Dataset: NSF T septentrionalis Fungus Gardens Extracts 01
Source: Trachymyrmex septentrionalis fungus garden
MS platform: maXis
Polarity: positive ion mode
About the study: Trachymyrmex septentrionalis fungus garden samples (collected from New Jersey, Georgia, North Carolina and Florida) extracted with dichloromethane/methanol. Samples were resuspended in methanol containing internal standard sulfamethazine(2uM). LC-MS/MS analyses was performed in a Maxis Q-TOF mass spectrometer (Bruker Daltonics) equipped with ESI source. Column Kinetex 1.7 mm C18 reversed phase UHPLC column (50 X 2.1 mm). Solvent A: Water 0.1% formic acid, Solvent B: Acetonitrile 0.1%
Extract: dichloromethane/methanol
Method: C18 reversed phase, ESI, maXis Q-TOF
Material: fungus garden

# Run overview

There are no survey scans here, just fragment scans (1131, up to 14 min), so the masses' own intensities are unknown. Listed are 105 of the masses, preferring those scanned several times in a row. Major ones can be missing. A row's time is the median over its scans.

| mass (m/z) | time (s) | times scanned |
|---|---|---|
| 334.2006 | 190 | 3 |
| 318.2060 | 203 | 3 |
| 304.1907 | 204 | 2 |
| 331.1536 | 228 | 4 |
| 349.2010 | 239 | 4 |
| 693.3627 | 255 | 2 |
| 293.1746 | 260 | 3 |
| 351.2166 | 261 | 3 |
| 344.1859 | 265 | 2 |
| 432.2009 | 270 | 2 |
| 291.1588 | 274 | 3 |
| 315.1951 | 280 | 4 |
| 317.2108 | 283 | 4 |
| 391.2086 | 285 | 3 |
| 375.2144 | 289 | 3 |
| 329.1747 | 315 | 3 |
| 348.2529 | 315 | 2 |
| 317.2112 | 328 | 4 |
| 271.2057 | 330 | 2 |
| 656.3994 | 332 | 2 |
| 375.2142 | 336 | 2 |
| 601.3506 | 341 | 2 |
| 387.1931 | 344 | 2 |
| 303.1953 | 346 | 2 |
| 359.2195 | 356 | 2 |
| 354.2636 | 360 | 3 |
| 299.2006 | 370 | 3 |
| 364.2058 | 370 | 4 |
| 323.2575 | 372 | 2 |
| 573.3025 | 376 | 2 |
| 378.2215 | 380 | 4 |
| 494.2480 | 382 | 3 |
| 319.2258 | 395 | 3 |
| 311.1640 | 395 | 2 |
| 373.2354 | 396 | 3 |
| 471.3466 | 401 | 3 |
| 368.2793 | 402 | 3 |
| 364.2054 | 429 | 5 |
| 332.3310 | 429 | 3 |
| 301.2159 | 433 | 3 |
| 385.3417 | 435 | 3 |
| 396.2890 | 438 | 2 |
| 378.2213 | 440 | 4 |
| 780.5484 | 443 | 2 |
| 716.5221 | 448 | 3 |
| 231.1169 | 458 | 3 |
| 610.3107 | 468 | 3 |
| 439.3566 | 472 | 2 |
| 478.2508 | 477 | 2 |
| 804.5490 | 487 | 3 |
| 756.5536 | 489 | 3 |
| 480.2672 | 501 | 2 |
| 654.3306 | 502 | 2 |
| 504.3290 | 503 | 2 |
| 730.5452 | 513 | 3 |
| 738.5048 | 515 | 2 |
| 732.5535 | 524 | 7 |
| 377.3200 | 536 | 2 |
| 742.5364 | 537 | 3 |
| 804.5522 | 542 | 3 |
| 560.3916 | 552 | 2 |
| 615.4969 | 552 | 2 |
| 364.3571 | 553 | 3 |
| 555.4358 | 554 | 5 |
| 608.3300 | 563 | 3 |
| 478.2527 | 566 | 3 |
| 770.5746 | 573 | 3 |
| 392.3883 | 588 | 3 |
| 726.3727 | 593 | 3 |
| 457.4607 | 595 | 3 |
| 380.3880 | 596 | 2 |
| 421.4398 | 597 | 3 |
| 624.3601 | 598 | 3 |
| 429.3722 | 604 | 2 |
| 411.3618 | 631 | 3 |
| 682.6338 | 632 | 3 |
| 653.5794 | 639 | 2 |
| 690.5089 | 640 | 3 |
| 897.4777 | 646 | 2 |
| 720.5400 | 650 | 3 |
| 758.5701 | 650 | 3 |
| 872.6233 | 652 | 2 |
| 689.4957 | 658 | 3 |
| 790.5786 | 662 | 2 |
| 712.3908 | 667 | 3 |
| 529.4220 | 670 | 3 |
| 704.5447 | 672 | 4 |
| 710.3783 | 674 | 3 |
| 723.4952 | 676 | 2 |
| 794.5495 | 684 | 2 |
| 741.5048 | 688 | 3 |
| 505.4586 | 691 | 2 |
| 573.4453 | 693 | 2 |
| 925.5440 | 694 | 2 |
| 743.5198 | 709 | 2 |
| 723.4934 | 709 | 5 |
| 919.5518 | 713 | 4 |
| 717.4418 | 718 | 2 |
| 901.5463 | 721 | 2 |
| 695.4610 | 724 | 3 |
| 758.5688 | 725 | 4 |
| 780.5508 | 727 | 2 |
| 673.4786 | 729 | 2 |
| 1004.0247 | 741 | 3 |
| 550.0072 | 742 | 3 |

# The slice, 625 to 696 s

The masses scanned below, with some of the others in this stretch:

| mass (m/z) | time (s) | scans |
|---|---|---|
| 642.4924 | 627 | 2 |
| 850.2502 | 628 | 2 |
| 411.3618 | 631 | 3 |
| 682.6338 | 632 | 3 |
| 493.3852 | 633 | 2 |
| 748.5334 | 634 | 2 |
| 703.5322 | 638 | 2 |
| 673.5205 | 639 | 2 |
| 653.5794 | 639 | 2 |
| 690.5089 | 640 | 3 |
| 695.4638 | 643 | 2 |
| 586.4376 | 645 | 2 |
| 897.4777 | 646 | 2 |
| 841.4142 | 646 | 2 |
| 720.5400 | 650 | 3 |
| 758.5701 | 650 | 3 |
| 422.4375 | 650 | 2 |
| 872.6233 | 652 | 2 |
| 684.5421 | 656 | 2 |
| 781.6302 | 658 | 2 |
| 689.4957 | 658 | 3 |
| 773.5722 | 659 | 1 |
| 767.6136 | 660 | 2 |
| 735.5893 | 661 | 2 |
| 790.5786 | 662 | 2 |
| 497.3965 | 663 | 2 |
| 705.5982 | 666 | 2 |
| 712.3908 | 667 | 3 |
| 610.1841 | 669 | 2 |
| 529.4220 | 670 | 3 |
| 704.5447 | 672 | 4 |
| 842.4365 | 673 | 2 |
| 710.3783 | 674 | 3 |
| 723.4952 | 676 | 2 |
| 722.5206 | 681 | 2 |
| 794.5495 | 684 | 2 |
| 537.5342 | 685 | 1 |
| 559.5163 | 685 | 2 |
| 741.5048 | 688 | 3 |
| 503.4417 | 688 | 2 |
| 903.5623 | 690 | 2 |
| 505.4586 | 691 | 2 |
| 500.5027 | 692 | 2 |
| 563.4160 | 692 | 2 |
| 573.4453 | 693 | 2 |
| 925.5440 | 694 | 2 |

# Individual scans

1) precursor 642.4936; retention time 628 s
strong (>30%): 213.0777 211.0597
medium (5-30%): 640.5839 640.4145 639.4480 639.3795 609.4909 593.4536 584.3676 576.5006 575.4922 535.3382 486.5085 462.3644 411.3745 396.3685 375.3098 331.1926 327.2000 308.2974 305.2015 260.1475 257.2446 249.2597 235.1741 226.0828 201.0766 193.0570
Best ion formula, uncertain: C36H68NO8+. This ion alone may not settle the call. Confidence 0.63.
Peak assignments:
  375.3098 C21H43O5+
  327.2000 C14H31O8+
  213.0777 C13H11NO2+•
  211.0597 C10H11O5+

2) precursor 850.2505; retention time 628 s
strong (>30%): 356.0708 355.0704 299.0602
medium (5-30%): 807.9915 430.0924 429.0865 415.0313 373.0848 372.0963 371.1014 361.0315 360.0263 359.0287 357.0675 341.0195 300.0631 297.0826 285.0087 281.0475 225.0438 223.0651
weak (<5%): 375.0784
Likely siloxane background ion. Confidence 0.95.

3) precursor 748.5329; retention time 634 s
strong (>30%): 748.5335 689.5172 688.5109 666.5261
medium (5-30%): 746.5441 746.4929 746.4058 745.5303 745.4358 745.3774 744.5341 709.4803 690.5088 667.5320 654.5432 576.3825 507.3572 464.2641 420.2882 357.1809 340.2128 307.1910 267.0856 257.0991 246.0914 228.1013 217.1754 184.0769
Best ion formula, uncertain: C41H75NNaO9+. This ion alone may not settle the call. Confidence 0.77.
Peak assignments:
  748.5335 C41H75NNaO9+ precursor
  690.5088 C41H70O8+•
  689.5172 C39H72NNaO7+•
  688.5109 C39H71NNaO7+ loss of C2H4O2
  666.5261 C37H73NNaO7+ loss of C4H2O2
  507.3572 C29H49NO6+•
  420.2882 C25H40O5+•
  340.2128 C18H30NO5+
  307.1910 C18H27O4+
  267.0856 C13H15O6+
  257.0991 C10H18NaO6+
  246.0914 C17H12NO+
  228.1013 C14H14NO2+

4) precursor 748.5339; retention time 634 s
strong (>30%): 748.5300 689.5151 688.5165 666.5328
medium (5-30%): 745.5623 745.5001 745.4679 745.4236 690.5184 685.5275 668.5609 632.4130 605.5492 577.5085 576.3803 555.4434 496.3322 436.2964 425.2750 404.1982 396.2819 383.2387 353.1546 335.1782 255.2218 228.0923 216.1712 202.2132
Best ion formula, uncertain: C41H75NNaO9+. This ion alone may not settle the call. Confidence 0.74.
Peak assignments:
  748.5300 C41H75NNaO9+ precursor
  688.5165 C41H70NO7+
  685.5275 C39H73O9+ loss of C2H2NNa
  666.5328 C39H72NO7+ loss of C2H3NaO2
  632.4130 C34H59NNaO8+ loss of C7H16O
  577.5085 C36H67NO4+•
  425.2750 C20H41O9+
  396.2819 C30H36+•
  383.2387 C19H36NaO6+
  228.0923 C18H12+•
  216.1712 C13H23NNa+

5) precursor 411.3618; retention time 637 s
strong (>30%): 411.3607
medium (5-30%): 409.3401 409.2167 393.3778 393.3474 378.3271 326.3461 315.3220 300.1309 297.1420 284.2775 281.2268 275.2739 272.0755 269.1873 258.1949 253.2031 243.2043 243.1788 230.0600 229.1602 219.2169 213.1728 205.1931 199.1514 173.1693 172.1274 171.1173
Best ion formula, uncertain: C29H47O+. Some main peaks are unassigned, so the spectrum may be mixed.

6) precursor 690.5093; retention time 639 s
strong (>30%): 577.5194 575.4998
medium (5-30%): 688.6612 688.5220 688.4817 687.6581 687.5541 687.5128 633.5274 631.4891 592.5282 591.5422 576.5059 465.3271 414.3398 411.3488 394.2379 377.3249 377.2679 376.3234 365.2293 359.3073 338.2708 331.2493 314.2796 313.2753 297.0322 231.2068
Best ion formula, uncertain: C37H73NO8P+. This scan alone may not settle the call.

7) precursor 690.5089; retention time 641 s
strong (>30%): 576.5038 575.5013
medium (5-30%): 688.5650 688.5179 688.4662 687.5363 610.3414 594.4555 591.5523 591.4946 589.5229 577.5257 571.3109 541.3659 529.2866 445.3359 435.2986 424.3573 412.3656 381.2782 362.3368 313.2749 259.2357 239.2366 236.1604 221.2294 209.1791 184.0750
Best ion formula, uncertain: C37H73NO8P+. Confidence 0.61. Class: Glycerophospholipids.
Peak assignments:
  313.2749 C19H37O3+
  239.2366 C16H31O+
  184.0750 C12H10NO+

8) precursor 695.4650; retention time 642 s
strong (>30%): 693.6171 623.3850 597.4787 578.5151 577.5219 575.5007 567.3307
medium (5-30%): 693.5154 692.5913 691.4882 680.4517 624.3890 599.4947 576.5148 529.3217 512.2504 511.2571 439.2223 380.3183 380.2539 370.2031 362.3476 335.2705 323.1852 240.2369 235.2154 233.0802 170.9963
Best ion formula, uncertain: C37H69NaO8P+. This scan alone may not settle the call. Some main peaks are unassigned, so the spectrum may be mixed.

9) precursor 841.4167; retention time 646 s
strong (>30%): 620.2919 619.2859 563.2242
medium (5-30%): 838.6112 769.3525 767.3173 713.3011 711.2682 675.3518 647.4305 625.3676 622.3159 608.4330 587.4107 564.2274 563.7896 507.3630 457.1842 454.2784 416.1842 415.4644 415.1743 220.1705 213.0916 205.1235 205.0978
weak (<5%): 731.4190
Best ion formula, uncertain: C49H61O12+. This scan alone may not settle the call.

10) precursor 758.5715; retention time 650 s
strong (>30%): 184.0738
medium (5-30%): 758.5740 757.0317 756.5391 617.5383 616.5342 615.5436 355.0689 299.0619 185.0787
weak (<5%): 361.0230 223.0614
Fragments are those of a phosphatidylcholine. Mass fits PC 34:2, C42H80NO8P, as [M+H]+.
Peak assignments:
  758.5740 C42H81NO8P+ precursor
  184.0738 C5H15NO4P+

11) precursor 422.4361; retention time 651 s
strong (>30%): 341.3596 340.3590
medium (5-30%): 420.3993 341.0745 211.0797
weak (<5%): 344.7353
Best ion formula, uncertain: C28H56NO+.

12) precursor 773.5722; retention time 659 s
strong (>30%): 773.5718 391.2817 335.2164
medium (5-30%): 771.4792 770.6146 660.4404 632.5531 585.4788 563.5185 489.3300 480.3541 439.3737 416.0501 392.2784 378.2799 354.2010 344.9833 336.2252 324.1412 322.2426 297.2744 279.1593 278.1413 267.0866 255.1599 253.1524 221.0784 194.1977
Losses from the precursor: C2H8NO4P to 632.5531.

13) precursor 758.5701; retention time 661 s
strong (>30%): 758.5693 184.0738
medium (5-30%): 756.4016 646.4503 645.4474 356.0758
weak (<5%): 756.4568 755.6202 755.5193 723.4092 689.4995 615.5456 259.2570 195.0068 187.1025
PC 34:2, C42H80NO8P, [M+H]+; phosphatidylcholine by its class-specific fragments.
Peak assignments:
  758.5693 C42H81NO8P+ precursor
  645.4474 C35H66O8P+ loss of C7H15N
  615.5456 C37H76O4P+ loss of C5H5NO4
  184.0738 C5H15NO4P+

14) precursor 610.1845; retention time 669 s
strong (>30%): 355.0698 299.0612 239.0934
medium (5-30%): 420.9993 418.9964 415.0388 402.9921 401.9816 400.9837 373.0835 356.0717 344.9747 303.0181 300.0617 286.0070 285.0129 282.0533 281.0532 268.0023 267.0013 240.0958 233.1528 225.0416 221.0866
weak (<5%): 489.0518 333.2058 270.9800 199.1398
Likely siloxane background ion. Confidence 0.95.

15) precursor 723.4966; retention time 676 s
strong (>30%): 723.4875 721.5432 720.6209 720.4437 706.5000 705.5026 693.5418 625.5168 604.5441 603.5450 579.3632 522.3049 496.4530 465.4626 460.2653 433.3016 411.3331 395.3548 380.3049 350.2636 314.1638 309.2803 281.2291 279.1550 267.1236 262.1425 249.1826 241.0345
Best ion formula, uncertain: C39H73NaO8P+. This scan alone may not settle the call.

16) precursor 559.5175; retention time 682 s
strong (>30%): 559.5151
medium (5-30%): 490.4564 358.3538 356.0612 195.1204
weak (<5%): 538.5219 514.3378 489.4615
Composition C34H68N2NaO2+; not identified further. This ion alone may not settle the call.

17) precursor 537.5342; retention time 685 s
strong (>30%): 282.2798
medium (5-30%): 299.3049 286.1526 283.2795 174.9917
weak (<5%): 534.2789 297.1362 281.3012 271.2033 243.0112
[M+H]+ of C34H68N2O2; a weak lead is N-[2-(hexadecanoylamino)ethyl]hexadecanamide, CCCCCCCCCCCCCCCC(=O)NCCNC(=O)CCCCCCCCCCCCCCC or something close to it. Confidence 0.59. Class: Fatty Acyls. This scan alone may not settle the call.
Peak assignments:
  299.3049 C18H39N2O+
  282.2798 C18H36NO+

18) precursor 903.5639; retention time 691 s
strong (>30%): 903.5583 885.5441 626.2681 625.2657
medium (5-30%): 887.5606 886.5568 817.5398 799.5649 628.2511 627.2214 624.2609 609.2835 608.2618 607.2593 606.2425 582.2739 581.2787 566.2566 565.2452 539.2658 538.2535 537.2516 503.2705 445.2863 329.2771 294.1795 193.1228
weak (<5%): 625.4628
Likely siloxane background ion. This scan alone may not settle the call. Confidence 0.93.

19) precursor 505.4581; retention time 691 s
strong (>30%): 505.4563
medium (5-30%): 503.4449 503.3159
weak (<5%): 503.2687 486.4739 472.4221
Best ion formula, uncertain: C31H62NaO3+. This ion alone may not settle the call.

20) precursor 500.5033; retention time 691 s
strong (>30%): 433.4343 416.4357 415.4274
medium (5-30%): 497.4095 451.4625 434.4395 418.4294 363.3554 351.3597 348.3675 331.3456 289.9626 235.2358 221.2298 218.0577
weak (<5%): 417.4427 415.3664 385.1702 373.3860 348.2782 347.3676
Best ion formula, uncertain: C31H66NO3+. Confidence 0.79.
Peak assignments:
  415.4274 C30H55+

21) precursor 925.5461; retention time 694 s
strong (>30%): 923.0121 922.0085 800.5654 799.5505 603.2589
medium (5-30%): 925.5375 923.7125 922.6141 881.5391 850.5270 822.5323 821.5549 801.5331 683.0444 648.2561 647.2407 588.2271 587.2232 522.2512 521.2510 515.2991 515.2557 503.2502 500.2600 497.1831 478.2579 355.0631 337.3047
Best ion formula, uncertain: C55H74N4NaO7+. This scan alone may not settle the call. Confidence 0.76.
Peak assignments:
  925.5375 C55H74N4NaO7+ precursor
  822.5323 C52H72NO7+ loss of C3H2N3Na
  588.2271 C36H32N2O6+•
  587.2232 C33H32N4NaO5+
  355.0631 C14H12N4NaO6+

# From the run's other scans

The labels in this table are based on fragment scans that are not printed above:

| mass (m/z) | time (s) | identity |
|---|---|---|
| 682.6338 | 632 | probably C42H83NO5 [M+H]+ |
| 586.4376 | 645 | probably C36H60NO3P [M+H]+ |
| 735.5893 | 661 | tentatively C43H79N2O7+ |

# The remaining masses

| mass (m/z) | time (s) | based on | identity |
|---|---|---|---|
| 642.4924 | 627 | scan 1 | tentatively C36H68NO8+ |
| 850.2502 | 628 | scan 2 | probably a siloxane background ion |
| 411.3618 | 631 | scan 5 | tentatively C29H47O+ (the spectrum may be mixed) |
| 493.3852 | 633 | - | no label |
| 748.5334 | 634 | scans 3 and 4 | tentatively C41H75NNaO9+ |
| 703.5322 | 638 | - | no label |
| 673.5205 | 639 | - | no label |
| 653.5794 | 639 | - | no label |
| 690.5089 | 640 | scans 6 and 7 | tentatively C37H73NO8P+ |
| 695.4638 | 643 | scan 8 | tentatively C37H69NaO8P+ (the spectrum may be mixed) |
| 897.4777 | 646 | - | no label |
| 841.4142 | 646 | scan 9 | tentatively C49H61O12+ |
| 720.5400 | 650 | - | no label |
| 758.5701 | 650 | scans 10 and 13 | PC 34:2, C42H80NO8P [M+H]+ |
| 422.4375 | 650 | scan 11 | tentatively C28H56NO+ |
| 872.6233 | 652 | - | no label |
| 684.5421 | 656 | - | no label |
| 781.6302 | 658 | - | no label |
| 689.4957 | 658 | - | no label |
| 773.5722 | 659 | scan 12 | no label |
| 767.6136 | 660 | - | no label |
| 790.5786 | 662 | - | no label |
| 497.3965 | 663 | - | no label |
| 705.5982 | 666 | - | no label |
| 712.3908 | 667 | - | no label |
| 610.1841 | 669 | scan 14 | probably a siloxane background ion |
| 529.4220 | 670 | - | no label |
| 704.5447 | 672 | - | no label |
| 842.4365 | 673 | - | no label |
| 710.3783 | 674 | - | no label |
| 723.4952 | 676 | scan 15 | tentatively C39H73NaO8P+ |
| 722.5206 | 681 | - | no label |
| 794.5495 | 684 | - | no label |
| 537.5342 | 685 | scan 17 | tentatively N-[2-(hexadecanoylamino)ethyl]hexadecanamide or an isomer, C34H68N2O2 [M+H]+, usually a lab contaminant |
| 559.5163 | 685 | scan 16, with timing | probably [M+Na]+ of the molecule that gives 537.5342 (tentatively N-[2-(hexadecanoylamino)ethyl]hexadecanamide or an isomer), usually a lab contaminant |
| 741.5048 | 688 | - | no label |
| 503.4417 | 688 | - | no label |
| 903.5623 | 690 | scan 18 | probably a siloxane background ion |
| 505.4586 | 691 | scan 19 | tentatively C31H62NaO3+ |
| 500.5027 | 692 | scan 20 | tentatively C31H66NO3+ |
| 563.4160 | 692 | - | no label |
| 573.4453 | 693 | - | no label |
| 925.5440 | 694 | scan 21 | tentatively C55H74N4NaO7+ |

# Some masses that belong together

- At 685 s, 2 masses probably come from one molecule, tentatively N-[2-(hexadecanoylamino)ethyl]hexadecanamide or an isomer (C34H68N2O2), usually a lab contaminant: 537.5342 [M+H]+ and 559.5163 [M+Na]+.